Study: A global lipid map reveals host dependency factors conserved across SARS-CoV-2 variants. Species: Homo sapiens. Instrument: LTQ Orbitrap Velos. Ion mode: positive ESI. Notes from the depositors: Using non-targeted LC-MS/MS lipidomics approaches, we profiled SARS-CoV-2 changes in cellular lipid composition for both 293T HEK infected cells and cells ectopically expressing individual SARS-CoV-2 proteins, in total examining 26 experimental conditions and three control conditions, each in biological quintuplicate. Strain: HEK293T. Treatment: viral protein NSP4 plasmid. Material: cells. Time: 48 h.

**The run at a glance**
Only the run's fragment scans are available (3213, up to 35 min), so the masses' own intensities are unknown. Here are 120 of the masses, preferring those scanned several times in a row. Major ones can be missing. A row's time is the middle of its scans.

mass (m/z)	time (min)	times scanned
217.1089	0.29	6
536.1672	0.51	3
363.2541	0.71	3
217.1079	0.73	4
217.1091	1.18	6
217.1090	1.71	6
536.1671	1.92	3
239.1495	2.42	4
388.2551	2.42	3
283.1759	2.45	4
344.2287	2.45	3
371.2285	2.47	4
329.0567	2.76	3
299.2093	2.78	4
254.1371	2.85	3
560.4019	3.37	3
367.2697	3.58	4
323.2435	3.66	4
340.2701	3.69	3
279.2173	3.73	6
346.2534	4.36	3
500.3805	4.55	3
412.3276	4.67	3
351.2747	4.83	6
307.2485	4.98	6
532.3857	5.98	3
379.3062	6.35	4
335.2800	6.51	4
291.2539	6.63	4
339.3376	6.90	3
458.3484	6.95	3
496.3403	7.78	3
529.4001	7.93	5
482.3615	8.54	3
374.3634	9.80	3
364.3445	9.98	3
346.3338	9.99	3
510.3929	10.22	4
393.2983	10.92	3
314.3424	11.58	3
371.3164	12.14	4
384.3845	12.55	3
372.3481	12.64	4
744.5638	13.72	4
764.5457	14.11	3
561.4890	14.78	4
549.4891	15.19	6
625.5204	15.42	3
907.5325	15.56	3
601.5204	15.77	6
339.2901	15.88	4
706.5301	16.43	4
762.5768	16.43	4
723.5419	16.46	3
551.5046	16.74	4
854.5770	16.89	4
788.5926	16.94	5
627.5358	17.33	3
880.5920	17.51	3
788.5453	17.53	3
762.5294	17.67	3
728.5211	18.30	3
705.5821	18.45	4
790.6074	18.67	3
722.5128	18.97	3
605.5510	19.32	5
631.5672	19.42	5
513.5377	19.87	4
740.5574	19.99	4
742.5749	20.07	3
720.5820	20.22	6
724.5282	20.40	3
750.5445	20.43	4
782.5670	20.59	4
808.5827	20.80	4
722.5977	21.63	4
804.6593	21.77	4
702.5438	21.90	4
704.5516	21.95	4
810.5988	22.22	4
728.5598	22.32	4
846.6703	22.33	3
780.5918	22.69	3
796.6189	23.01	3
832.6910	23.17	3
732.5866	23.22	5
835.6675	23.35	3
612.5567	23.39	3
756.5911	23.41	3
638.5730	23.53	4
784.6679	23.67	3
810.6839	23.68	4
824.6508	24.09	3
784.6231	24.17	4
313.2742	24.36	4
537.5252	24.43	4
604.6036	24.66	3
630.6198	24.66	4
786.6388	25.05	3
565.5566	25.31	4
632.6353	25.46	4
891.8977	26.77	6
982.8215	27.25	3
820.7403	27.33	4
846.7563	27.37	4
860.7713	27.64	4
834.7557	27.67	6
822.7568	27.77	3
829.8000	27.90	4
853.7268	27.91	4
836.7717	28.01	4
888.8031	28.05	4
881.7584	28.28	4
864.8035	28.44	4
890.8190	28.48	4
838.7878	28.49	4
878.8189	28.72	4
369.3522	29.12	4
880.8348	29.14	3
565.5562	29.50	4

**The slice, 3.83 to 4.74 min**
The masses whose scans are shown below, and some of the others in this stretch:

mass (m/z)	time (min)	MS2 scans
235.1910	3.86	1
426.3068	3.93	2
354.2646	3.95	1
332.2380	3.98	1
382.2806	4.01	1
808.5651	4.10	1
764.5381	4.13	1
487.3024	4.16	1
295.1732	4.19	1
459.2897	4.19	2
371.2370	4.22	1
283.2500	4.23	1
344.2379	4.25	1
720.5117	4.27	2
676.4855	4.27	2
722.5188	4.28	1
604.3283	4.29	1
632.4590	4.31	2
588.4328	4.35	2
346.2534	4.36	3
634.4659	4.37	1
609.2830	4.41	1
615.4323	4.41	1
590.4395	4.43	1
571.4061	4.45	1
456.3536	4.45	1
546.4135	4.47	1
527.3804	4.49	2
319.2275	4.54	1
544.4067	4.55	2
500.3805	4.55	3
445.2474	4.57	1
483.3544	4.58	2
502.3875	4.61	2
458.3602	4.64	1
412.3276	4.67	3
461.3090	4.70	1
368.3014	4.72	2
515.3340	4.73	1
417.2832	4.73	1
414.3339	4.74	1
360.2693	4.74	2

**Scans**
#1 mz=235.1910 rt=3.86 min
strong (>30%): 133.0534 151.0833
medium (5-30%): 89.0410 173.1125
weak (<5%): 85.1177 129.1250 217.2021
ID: Ion formula probably C12H27O4+. This scan alone may not settle the call. Much of the strong signal is not assigned to this ion.

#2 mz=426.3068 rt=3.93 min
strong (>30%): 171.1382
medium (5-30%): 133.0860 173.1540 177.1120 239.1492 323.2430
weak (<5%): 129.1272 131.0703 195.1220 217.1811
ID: Ion formula probably C20H44NO8+. Estimated probability 0.61.
Fragment ions: 131.0703 C6H11O3+ | 133.0860 C6H13O3+ | 171.1382 C10H19O2+ | 173.1540 C10H21O2+ | 177.1120 C8H17O4+ | 239.1492 C10H23O6+ | 323.2430 C16H35O6+

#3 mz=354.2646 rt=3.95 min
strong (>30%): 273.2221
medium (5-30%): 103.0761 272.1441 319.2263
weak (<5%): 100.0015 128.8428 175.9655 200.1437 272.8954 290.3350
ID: Ion formula probably C20H36NO4+. This scan alone may not settle the call. Estimated probability 0.75.
Fragment ions: 103.0761 C5H11O2+ | 273.2221 C19H29O+ | 319.2263 C20H31O3+ loss of H2O + NH3

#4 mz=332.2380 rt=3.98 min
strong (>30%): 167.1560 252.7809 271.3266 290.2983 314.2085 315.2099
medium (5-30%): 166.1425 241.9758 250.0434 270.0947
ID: Ion formula probably C24H30N+. This scan alone may not settle the call. Much of the strong signal is not assigned to this ion.

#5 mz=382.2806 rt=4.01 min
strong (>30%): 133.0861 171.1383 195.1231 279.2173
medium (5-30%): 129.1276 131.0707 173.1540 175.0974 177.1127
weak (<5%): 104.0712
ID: Ion formula probably C18H40NO7+. Estimated probability 0.60.
Fragment ions: 129.1276 C8H17O+ | 131.0707 C6H11O3+ | 133.0861 C6H13O3+ | 171.1383 C10H19O2+ | 173.1540 C10H21O2+ | 175.0974 C8H15O4+ | 177.1127 C8H17O4+ | 195.1231 C8H19O5+ | 279.2173 C14H31O5+

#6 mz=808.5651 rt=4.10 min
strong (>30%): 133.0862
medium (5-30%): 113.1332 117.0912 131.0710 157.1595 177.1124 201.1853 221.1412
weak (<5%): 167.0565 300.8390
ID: C38H82NO16+; most likely C38H78O16 as [M+NH4]+. No structure assigned. Estimated probability 0.75.
Fragment ions: 113.1332 C8H17+ | 117.0912 C6H13O2+ | 131.0710 C6H11O3+ | 133.0862 C6H13O3+ | 157.1595 C10H21O+ | 177.1124 C8H17O4+ | 201.1853 C12H25O2+
Ranked candidates for C38H78O16 [M+NH4]+: CCCCCCCCOCCOCCOCCOCCOCCOCCOCCOCCOCCOCCOCCOCCOCCOCCOCCO 43% | none of these 57%

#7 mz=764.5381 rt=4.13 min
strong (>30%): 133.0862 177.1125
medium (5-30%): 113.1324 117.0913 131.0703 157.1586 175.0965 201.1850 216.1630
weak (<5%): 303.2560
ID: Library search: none. No formula scored well. Small ions: 133.0862 C6H13O3+, 131.0703 C6H11O3+, 117.0913 C6H13O2+, 113.1324 C8H17+. Often a marker: 133.0862 (polyethylene glycol unit); isomers are possible.

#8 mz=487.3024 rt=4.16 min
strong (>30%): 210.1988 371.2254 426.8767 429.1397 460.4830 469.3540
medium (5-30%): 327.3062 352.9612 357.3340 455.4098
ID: Ion formula probably C24H43N2O8+. Another ion of the same compound would help confirm this. Much of the strong signal is not assigned to this ion.

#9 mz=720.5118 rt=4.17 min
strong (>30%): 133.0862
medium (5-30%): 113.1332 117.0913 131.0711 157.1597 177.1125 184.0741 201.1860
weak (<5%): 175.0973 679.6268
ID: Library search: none. No formula scored well. Small ions: 133.0862 C6H13O3+, 131.0711 C6H11O3+, 117.0913 C6H13O2+, 113.1332 C8H17+. Often a marker: 133.0862 (polyethylene glycol unit); isomers are possible.

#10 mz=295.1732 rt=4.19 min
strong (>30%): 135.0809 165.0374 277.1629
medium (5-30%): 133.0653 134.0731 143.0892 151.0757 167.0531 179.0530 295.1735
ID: Ion formula probably C17H27O2S+. Estimated probability 0.79.
Fragment ions: 133.0653 C9H9O+ | 134.0731 C9H10O+• | 135.0809 C9H11O+ | 143.0892 C8H15S+ | 151.0757 C9H11O2+ | 165.0374 C9H9OS+ | 167.0531 C9H11OS+ | 179.0530 C10H11OS+ | 277.1629 C17H25OS+ loss of H2O | 295.1735 C17H27O2S+ (precursor)

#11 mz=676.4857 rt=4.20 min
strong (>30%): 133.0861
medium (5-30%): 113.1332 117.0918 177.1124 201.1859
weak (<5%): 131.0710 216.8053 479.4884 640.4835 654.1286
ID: Tentatively CCCCCCCCOCCOCCOCCOCCOCCOCCOCCOCCOCCOCCOCCOCCO (C32H66O13, [M+NH4]+). Estimated probability 0.62. Likely class: Organooxygen compounds.
Fragment ions: 113.1332 C8H17+ | 117.0918 C6H13O2+ | 131.0710 C6H11O3+ | 133.0861 C6H13O3+ | 177.1124 C8H17O4+ | 201.1859 C12H25O2+
Ranked candidates for C32H66O13 [M+NH4]+: CCCCCCCCOCCOCCOCCOCCOCCOCCOCCOCCOCCOCCOCCOCCO 62% | none of these 38%

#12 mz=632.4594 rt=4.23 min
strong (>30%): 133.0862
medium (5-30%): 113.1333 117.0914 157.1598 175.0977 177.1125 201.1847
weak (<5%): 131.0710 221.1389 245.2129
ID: Tentatively CCCCCCCCOCCOCCOCCOCCOCCOCCOCCOCCOCCOCCOCCO (C30H62O12, [M+NH4]+). Estimated probability 0.66.
Fragment ions: 113.1333 C8H17+ | 117.0914 C6H13O2+ | 131.0710 C6H11O3+ | 133.0862 C6H13O3+ | 157.1598 C10H21O+ | 175.0977 C8H15O4+ | 177.1125 C8H17O4+ | 201.1847 C12H25O2+
Ranked candidates for C30H62O12 [M+NH4]+: CCCCCCCCOCCOCCOCCOCCOCCOCCOCCOCCOCCOCCOCCO 66% | none of these 34%

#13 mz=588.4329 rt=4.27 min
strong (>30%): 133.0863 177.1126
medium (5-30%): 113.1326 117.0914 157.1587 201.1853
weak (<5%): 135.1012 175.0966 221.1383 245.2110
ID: Tentatively CCCCCCCCOCCOCCOCCOCCOCCOCCOCCOCCOCCOCCO (C28H58O11, [M+NH4]+). Estimated probability 0.59.
Fragment ions: 113.1326 C8H17+ | 117.0914 C6H13O2+ | 133.0863 C6H13O3+ | 135.1012 C6H15O3+ | 157.1587 C10H21O+ | 177.1126 C8H17O4+ | 201.1853 C12H25O2+ | 221.1383 C10H21O5+ | 245.2110 C14H29O3+
Ranked candidates for C28H58O11 [M+NH4]+: CCCCCCCCOCCOCCOCCOCCOCCOCCOCCOCCOCCOCCO 59% | CCCCC(CC)COCCOCCOCCOCCOCCOCCOCCOCCOCCOCCO 5% | none of these 36%

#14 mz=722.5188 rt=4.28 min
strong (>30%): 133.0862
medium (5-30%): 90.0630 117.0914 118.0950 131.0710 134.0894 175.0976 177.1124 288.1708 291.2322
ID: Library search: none. Formula candidates: C39H73NNaO9+, score 0.30. Small ions: 133.0862 C6H13O3+, 131.0710 C6H11O3+, 117.0914 C6H13O2+. Often a marker: 133.0862 (polyethylene glycol unit); isomers are possible.

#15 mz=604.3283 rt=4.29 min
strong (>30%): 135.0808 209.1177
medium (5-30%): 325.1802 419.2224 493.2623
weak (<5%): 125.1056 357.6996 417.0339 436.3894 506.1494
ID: Likely CC(C)(c1ccc(O)cc1)c1ccc(OCC(O)COc2ccc(C(C)(C)c3ccc(OCC(O)CO)cc3)cc2)cc1 (C36H42O7, [M+NH4]+). Estimated probability 0.75.
Fragment ions: 135.0808 C9H11O+ (*C(C)(C)c1ccc(O)cc1) | 209.1177 C12H17O3+ (*C(C)(C)c1ccc(OCC(O)CO)cc1) | 325.1802 C21H25O3+ | 419.2224 C27H31O4+ | 493.2623 C33H35NO3+•
Ranked candidates for C36H42O7 [M+NH4]+: CC(C)(c1ccc(O)cc1)c1ccc(OCC(O)COc2ccc(C(C)(C)c3ccc(OCC(O)CO)cc3)cc2)cc1 75% | CC(C)(c1ccc(OCC(O)CO)cc1)c1ccc(Oc2ccc(C(C)(C)c3ccc(OCC(O)CO)cc3)cc2)cc1 4% | none of these 21%

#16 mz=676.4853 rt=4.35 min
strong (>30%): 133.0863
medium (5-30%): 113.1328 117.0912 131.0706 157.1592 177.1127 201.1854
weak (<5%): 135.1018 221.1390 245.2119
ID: Tentatively CCCCCCCCOCCOCCOCCOCCOCCOCCOCCOCCOCCOCCOCCOCCO (C32H66O13, [M+NH4]+). Estimated probability 0.63. Likely class: Organooxygen compounds.
Fragment ions: 113.1328 C8H17+ | 117.0912 C6H13O2+ | 131.0706 C6H11O3+ | 133.0863 C6H13O3+ | 157.1592 C10H21O+ | 177.1127 C8H17O4+ | 201.1854 C12H25O2+ | 245.2119 C14H29O3+
Ranked candidates for C32H66O13 [M+NH4]+: CCCCCCCCOCCOCCOCCOCCOCCOCCOCCOCCOCCOCCOCCOCCO 63% | none of these 37%

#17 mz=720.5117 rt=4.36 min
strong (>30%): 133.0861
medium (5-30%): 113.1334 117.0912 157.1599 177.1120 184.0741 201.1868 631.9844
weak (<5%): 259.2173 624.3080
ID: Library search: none. No formula scored well. Small ions: 133.0861 C6H13O3+, 117.0912 C6H13O2+. Often a marker: 133.0861 (polyethylene glycol unit); isomers are possible.

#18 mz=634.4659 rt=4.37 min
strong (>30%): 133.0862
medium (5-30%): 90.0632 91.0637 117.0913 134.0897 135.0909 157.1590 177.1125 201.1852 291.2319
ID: Tentatively CCCCCCCCOCCOCCOCCOCCOCCOCCOCCOCCOCCOCCOCCO (C30H62O12, [M+NH4]+). The selected precursor is its M+2 isotope peak. Estimated probability 0.53.

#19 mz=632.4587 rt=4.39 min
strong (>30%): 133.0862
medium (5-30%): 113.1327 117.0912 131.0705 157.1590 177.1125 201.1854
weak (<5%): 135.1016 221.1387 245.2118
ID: Tentatively CCCCCCCCOCCOCCOCCOCCOCCOCCOCCOCCOCCOCCOCCO (C30H62O12, [M+NH4]+). Estimated probability 0.66. Likely class: Organooxygen compounds.
Fragment ions: 113.1327 C8H17+ | 117.0912 C6H13O2+ | 131.0705 C6H11O3+ | 133.0862 C6H13O3+ | 157.1590 C10H21O+ | 177.1125 C8H17O4+ | 201.1854 C12H25O2+ | 221.1387 C10H21O5+ | 245.2118 C14H29O3+
Ranked candidates for C30H62O12 [M+NH4]+: CCCCCCCCOCCOCCOCCOCCOCCOCCOCCOCCOCCOCCOCCO 66% | none of these 34%

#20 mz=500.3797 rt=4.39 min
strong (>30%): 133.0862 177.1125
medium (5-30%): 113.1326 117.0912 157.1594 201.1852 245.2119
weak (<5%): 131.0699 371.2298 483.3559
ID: C24H54NO9+; most likely C24H50O9 as [M+NH4]+. No structure assigned. Estimated probability 0.99. Likely class: Organooxygen compounds.
Fragment ions: 113.1326 C8H17+ | 117.0912 C6H13O2+ | 133.0862 C6H13O3+ | 157.1594 C10H21O+ | 177.1125 C8H17O4+ | 201.1852 C12H25O2+ | 245.2119 C14H29O3+ | 371.2298 C16H35O9+
Ranked candidates for C24H50O9 [M+NH4]+: CCCCCCCCOCCOCCOCCOCCOCCOCCOCCOCCO 47% | CCCCC(CC)COCCOCCOCCOCCOCCOCCOCCOCCO 9% | none of these 44%

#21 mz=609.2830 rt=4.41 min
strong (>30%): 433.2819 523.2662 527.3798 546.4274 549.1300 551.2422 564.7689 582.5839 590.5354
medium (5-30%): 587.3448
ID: Composition C36H42NaO7+; not identified further. Another ion of the same compound would help confirm this.

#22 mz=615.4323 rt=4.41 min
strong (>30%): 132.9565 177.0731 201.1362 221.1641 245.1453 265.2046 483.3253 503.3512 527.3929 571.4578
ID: Ion formula probably C30H63O12+. Another ion of the same compound would help confirm this. Much of the strong signal is not assigned to this ion.

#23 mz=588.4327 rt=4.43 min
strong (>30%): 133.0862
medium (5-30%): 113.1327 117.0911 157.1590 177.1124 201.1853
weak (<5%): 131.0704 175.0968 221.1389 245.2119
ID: Tentatively CCCCCCCCOCCOCCOCCOCCOCCOCCOCCOCCOCCOCCO (C28H58O11, [M+NH4]+). Estimated probability 0.60. Likely class: Organooxygen compounds.
Fragment ions: 113.1327 C8H17+ | 117.0911 C6H13O2+ | 131.0704 C6H11O3+ | 133.0862 C6H13O3+ | 157.1590 C10H21O+ | 177.1124 C8H17O4+ | 201.1853 C12H25O2+ | 221.1389 C10H21O5+ | 245.2119 C14H29O3+
Ranked candidates for C28H58O11 [M+NH4]+: CCCCCCCCOCCOCCOCCOCCOCCOCCOCCOCCOCCOCCO 60% | CCCCC(CC)COCCOCCOCCOCCOCCOCCOCCOCCOCCOCCO 5% | none of these 35%

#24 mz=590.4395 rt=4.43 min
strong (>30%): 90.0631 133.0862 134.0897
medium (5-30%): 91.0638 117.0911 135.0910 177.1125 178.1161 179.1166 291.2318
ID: C28H62NO11+; most likely C28H58O11 as [M+NH4]+. No structure assigned. The selected precursor is its M+2 isotope peak. Estimated probability 0.82.

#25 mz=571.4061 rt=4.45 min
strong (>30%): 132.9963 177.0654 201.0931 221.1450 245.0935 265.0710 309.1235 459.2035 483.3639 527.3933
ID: Composition C28H59O11+; not identified further. Another ion of the same compound would help confirm this. Much of the strong signal is not assigned to this ion.

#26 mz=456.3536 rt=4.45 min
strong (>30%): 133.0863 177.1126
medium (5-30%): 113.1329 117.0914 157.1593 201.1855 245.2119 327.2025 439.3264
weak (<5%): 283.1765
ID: C22H50NO8+; most likely C22H46O8 as [M+NH4]+. No structure assigned. Estimated probability 1.00.
Fragment ions: 113.1329 C8H17+ | 117.0914 C6H13O2+ | 133.0863 C6H13O3+ | 157.1593 C10H21O+ | 177.1126 C8H17O4+ | 201.1855 C12H25O2+ | 245.2119 C14H29O3+ | 283.1765 C12H27O7+ | 327.2025 C14H31O8+ | 439.3264 C22H47O8+ loss of NH3

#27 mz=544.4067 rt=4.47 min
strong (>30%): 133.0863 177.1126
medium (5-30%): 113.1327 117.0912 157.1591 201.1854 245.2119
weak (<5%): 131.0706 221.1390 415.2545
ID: Tentatively CCCCCCCCOCCOCCOCCOCCOCCOCCOCCOCCOCCO (C26H54O10, [M+NH4]+). Estimated probability 0.55.
Fragment ions: 113.1327 C8H17+ | 117.0912 C6H13O2+ | 133.0863 C6H13O3+ | 157.1591 C10H21O+ | 177.1126 C8H17O4+ | 201.1854 C12H25O2+ | 221.1390 C10H21O5+ | 245.2119 C14H29O3+
Ranked candidates for C26H54O10 [M+NH4]+: CCCCCCCCOCCOCCOCCOCCOCCOCCOCCOCCOCCO 55% | CCCCC(CC)COCCOCCOCCOCCOCCOCCOCCOCCOCCO 6% | none of these 39%

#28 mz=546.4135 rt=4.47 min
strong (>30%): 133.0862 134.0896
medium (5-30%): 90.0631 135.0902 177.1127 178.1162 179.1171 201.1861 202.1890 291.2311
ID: C26H58NO10+; most likely C26H54O10 as [M+NH4]+. No structure assigned. The selected precursor is its M+2 isotope peak. Estimated probability 0.81.

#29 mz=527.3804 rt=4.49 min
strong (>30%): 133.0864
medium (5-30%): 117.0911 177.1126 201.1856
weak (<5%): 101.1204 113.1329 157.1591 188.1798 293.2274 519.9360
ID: Elutes with scan 27, and together they fit one molecule, C26H54O10, as [M+NH4]+ there and [M+H]+ here. The ion is then C26H55O10+.
Fragment ions: 117.0911 C6H13O2+ | 133.0864 C6H13O3+ | 177.1126 C8H17O4+ | 201.1856 C12H25O2+
Ranked candidates for C26H54O10 [M+H]+: CCCCCCCCOCCOCCOCCOCCOCCOCCOCCOCCOCCO 34% | none of these 66%

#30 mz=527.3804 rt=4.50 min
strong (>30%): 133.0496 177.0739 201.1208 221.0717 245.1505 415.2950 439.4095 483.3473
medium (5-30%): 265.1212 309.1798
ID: Appears at about the same time as scan 27, and the two masses fit one molecule, C26H54O10, as [M+NH4]+ there and [M+H]+ here. That would make the ion C26H55O10+.

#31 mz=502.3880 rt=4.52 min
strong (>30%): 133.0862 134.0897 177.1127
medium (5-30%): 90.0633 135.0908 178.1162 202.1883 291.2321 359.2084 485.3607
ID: Ion formula probably C24H54NO9+. The selected precursor is its M+2 isotope peak.

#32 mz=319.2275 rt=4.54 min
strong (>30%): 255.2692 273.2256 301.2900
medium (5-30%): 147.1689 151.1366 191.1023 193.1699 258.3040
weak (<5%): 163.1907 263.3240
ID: Ion formula probably C20H31O3+. Much of the strong signal is not assigned to this ion.

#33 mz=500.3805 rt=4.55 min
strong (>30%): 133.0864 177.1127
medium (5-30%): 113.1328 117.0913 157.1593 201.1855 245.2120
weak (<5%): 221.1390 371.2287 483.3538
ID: C24H54NO9+; most likely C24H50O9 as [M+NH4]+. No structure assigned. Estimated probability 0.99.
Fragment ions: 113.1328 C8H17+ | 117.0913 C6H13O2+ | 133.0864 C6H13O3+ | 157.1593 C10H21O+ | 177.1127 C8H17O4+ | 201.1855 C12H25O2+ | 245.2120 C14H29O3+ | 371.2287 C16H35O9+
Ranked candidates for C24H50O9 [M+NH4]+: CCCCCCCCOCCOCCOCCOCCOCCOCCOCCOCCO 47% | CCCCC(CC)COCCOCCOCCOCCOCCOCCOCCOCCO 9% | none of these 44%

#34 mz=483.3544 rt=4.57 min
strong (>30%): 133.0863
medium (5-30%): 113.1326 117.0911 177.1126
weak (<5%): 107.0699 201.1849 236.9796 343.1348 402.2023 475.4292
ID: Appears at about the same time as scan 20, and the two masses fit one molecule, C24H50O9, as [M+NH4]+ there and [M+H]+ here. That would make the ion C24H51O9+.
Fragment ions: 113.1326 C8H17+ | 117.0911 C6H13O2+ | 133.0863 C6H13O3+ | 177.1126 C8H17O4+
Ranked candidates for C24H50O9 [M+H]+: CCCCCCCCOCCOCCOCCOCCOCCOCCOCCOCCO 34% | none of these 66%

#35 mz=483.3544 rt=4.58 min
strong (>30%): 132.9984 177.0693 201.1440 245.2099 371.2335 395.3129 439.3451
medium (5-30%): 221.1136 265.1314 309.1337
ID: Appears at about the same time as scan 20, and together they fit one molecule, C24H50O9, as [M+NH4]+ there and [M+H]+ here. So this ion is probably C24H51O9+.

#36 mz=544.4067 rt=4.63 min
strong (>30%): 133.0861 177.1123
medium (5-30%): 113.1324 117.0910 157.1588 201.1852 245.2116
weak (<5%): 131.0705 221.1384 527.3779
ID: Tentatively CCCCCCCCOCCOCCOCCOCCOCCOCCOCCOCCOCCO (C26H54O10, [M+NH4]+). Estimated probability 0.55. Likely class: Organooxygen compounds.
Fragment ions: 113.1324 C8H17+ | 117.0910 C6H13O2+ | 131.0705 C6H11O3+ | 133.0861 C6H13O3+ | 157.1588 C10H21O+ | 177.1123 C8H17O4+ | 201.1852 C12H25O2+ | 221.1384 C10H21O5+ | 245.2116 C14H29O3+
Ranked candidates for C26H54O10 [M+NH4]+: CCCCCCCCOCCOCCOCCOCCOCCOCCOCCOCCOCCO 55% | CCCCC(CC)COCCOCCOCCOCCOCCOCCOCCOCCOCCO 6% | none of these 39%

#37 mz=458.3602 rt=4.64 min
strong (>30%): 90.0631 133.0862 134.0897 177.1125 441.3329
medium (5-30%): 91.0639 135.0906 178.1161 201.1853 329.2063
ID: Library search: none. No formula scored well. Neutral losses: NH3 to 441.3329. Small ions: 133.0862 C6H13O3+. Often a marker: 133.0862 (polyethylene glycol unit); isomers are possible.

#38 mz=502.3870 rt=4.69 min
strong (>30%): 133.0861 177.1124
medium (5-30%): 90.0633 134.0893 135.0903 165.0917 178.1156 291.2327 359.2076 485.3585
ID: C24H54NO9+; most likely C24H50O9 as [M+NH4]+. No structure assigned. The selected precursor is its M+2 isotope peak. Estimated probability 0.91.

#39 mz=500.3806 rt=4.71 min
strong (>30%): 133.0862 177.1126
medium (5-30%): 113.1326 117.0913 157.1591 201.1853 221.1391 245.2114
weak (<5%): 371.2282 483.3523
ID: C24H54NO9+; most likely C24H50O9 as [M+NH4]+. No structure assigned. Estimated probability 0.99.
Fragment ions: 113.1326 C8H17+ | 117.0913 C6H13O2+ | 133.0862 C6H13O3+ | 157.1591 C10H21O+ | 177.1126 C8H17O4+ | 201.1853 C12H25O2+ | 221.1391 C10H21O5+ | 245.2114 C14H29O3+ | 371.2282 C16H35O9+ | 483.3523 C24H51O9+ loss of NH3
Ranked candidates for C24H50O9 [M+NH4]+: CCCCCCCCOCCOCCOCCOCCOCCOCCOCCOCCO 47% | CCCCC(CC)COCCOCCOCCOCCOCCOCCOCCOCCO 9% | none of these 44%

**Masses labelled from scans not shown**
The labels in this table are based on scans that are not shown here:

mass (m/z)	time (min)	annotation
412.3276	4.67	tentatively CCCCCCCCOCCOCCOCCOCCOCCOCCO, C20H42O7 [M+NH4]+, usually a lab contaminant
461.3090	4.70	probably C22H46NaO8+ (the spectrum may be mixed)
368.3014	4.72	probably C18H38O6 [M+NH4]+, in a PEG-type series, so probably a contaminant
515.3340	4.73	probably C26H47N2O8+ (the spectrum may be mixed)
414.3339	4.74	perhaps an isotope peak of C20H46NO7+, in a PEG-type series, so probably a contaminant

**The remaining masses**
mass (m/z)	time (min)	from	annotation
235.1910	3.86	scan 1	tentatively C12H27O4+ (the spectrum may be mixed), in a PEG-type series, so probably a contaminant
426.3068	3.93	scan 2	tentatively C20H44NO8+
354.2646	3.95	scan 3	tentatively C20H36NO4+
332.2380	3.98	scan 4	tentatively C24H30N+ (the spectrum may be mixed)
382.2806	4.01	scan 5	tentatively C18H40NO7+
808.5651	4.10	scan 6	probably C38H78O16 [M+NH4]+, in a PEG-type series, so probably a contaminant
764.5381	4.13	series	probably a PEG-type polymer or detergent, in a series with steps of C2H4O
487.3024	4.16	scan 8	tentatively C24H43N2O8+ (the spectrum may be mixed)
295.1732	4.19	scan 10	tentatively C17H27O2S+
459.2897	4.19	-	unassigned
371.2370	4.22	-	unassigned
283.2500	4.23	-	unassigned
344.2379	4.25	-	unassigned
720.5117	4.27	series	probably a PEG-type polymer or detergent, in a series with steps of C2H4O
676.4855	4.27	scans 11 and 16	tentatively CCCCCCCCOCCOCCOCCOCCOCCOCCOCCOCCOCCOCCOCCOCCO, C32H66O13 [M+NH4]+, usually a lab contaminant
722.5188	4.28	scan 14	unassigned
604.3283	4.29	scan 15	likely CC(C)(c1ccc(O)cc1)c1ccc(OCC(O)COc2ccc(C(C)(C)c3ccc(OCC(O)CO)cc3)cc2)cc1, C36H42O7 [M+NH4]+, usually a lab contaminant
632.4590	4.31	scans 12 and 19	tentatively CCCCCCCCOCCOCCOCCOCCOCCOCCOCCOCCOCCOCCOCCO, C30H62O12 [M+NH4]+, usually a lab contaminant
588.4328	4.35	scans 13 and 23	tentatively CCCCCCCCOCCOCCOCCOCCOCCOCCOCCOCCOCCOCCO, C28H58O11 [M+NH4]+, usually a lab contaminant
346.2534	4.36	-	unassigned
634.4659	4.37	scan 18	perhaps an isotope peak of C30H66NO12+, in a PEG-type series, so probably a contaminant
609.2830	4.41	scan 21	probably C36H42NaO7+
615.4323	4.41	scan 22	tentatively C30H63O12+ (the spectrum may be mixed)
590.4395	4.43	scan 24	perhaps an isotope peak of C28H62NO11+, in a PEG-type series, so probably a contaminant
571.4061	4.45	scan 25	probably C28H59O11+ (the spectrum may be mixed)
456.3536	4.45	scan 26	probably C22H46O8 [M+NH4]+, in a PEG-type series, so probably a contaminant
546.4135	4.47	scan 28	perhaps an isotope peak of C26H58NO10+, in a PEG-type series, so probably a contaminant
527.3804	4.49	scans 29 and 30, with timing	probably [M+H]+ of the molecule that gives 544.4067 (tentatively CCCCCCCCOCCOCCOCCOCCOCCOCCOCCOCCOCCO), usually a lab contaminant
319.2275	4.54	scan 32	tentatively C20H31O3+ (the spectrum may be mixed)
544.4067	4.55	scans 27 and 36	tentatively CCCCCCCCOCCOCCOCCOCCOCCOCCOCCOCCOCCO, C26H54O10 [M+NH4]+, usually a lab contaminant
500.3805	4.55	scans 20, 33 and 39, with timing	probably [M+NH4]+ of the molecule that gives 483.3544 (C24H50O9)
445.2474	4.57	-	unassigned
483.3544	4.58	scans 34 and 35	probably C24H50O9 [M+H]+
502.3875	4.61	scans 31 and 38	perhaps an isotope peak of C24H54NO9+, in a PEG-type series, so probably a contaminant
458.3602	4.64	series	probably a PEG-type polymer or detergent, in a series with steps of C2H4O
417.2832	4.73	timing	probably [M+Na]+ of the molecule that gives 412.3276 (tentatively CCCCCCCCOCCOCCOCCOCCOCCOCCO), usually a lab contaminant
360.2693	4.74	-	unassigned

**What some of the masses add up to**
- At 4.55 min, 2 masses probably come from one molecule, tentatively CCCCCCCCOCCOCCOCCOCCOCCOCCOCCOCCOCCO (C26H54O10), usually a lab contaminant: 544.4067 [M+NH4]+ and 527.3804 [M+H]+.
- At 4.58 min, 2 masses probably come from one molecule, C24H50O9: 483.3544 [M+H]+ and 500.3805 [M+NH4]+.
- At 4.67 min, 2 masses probably come from one molecule, tentatively CCCCCCCCOCCOCCOCCOCCOCCOCCO (C20H42O7), usually a lab contaminant: 412.3276 [M+NH4]+ and 417.2832 [M+Na]+.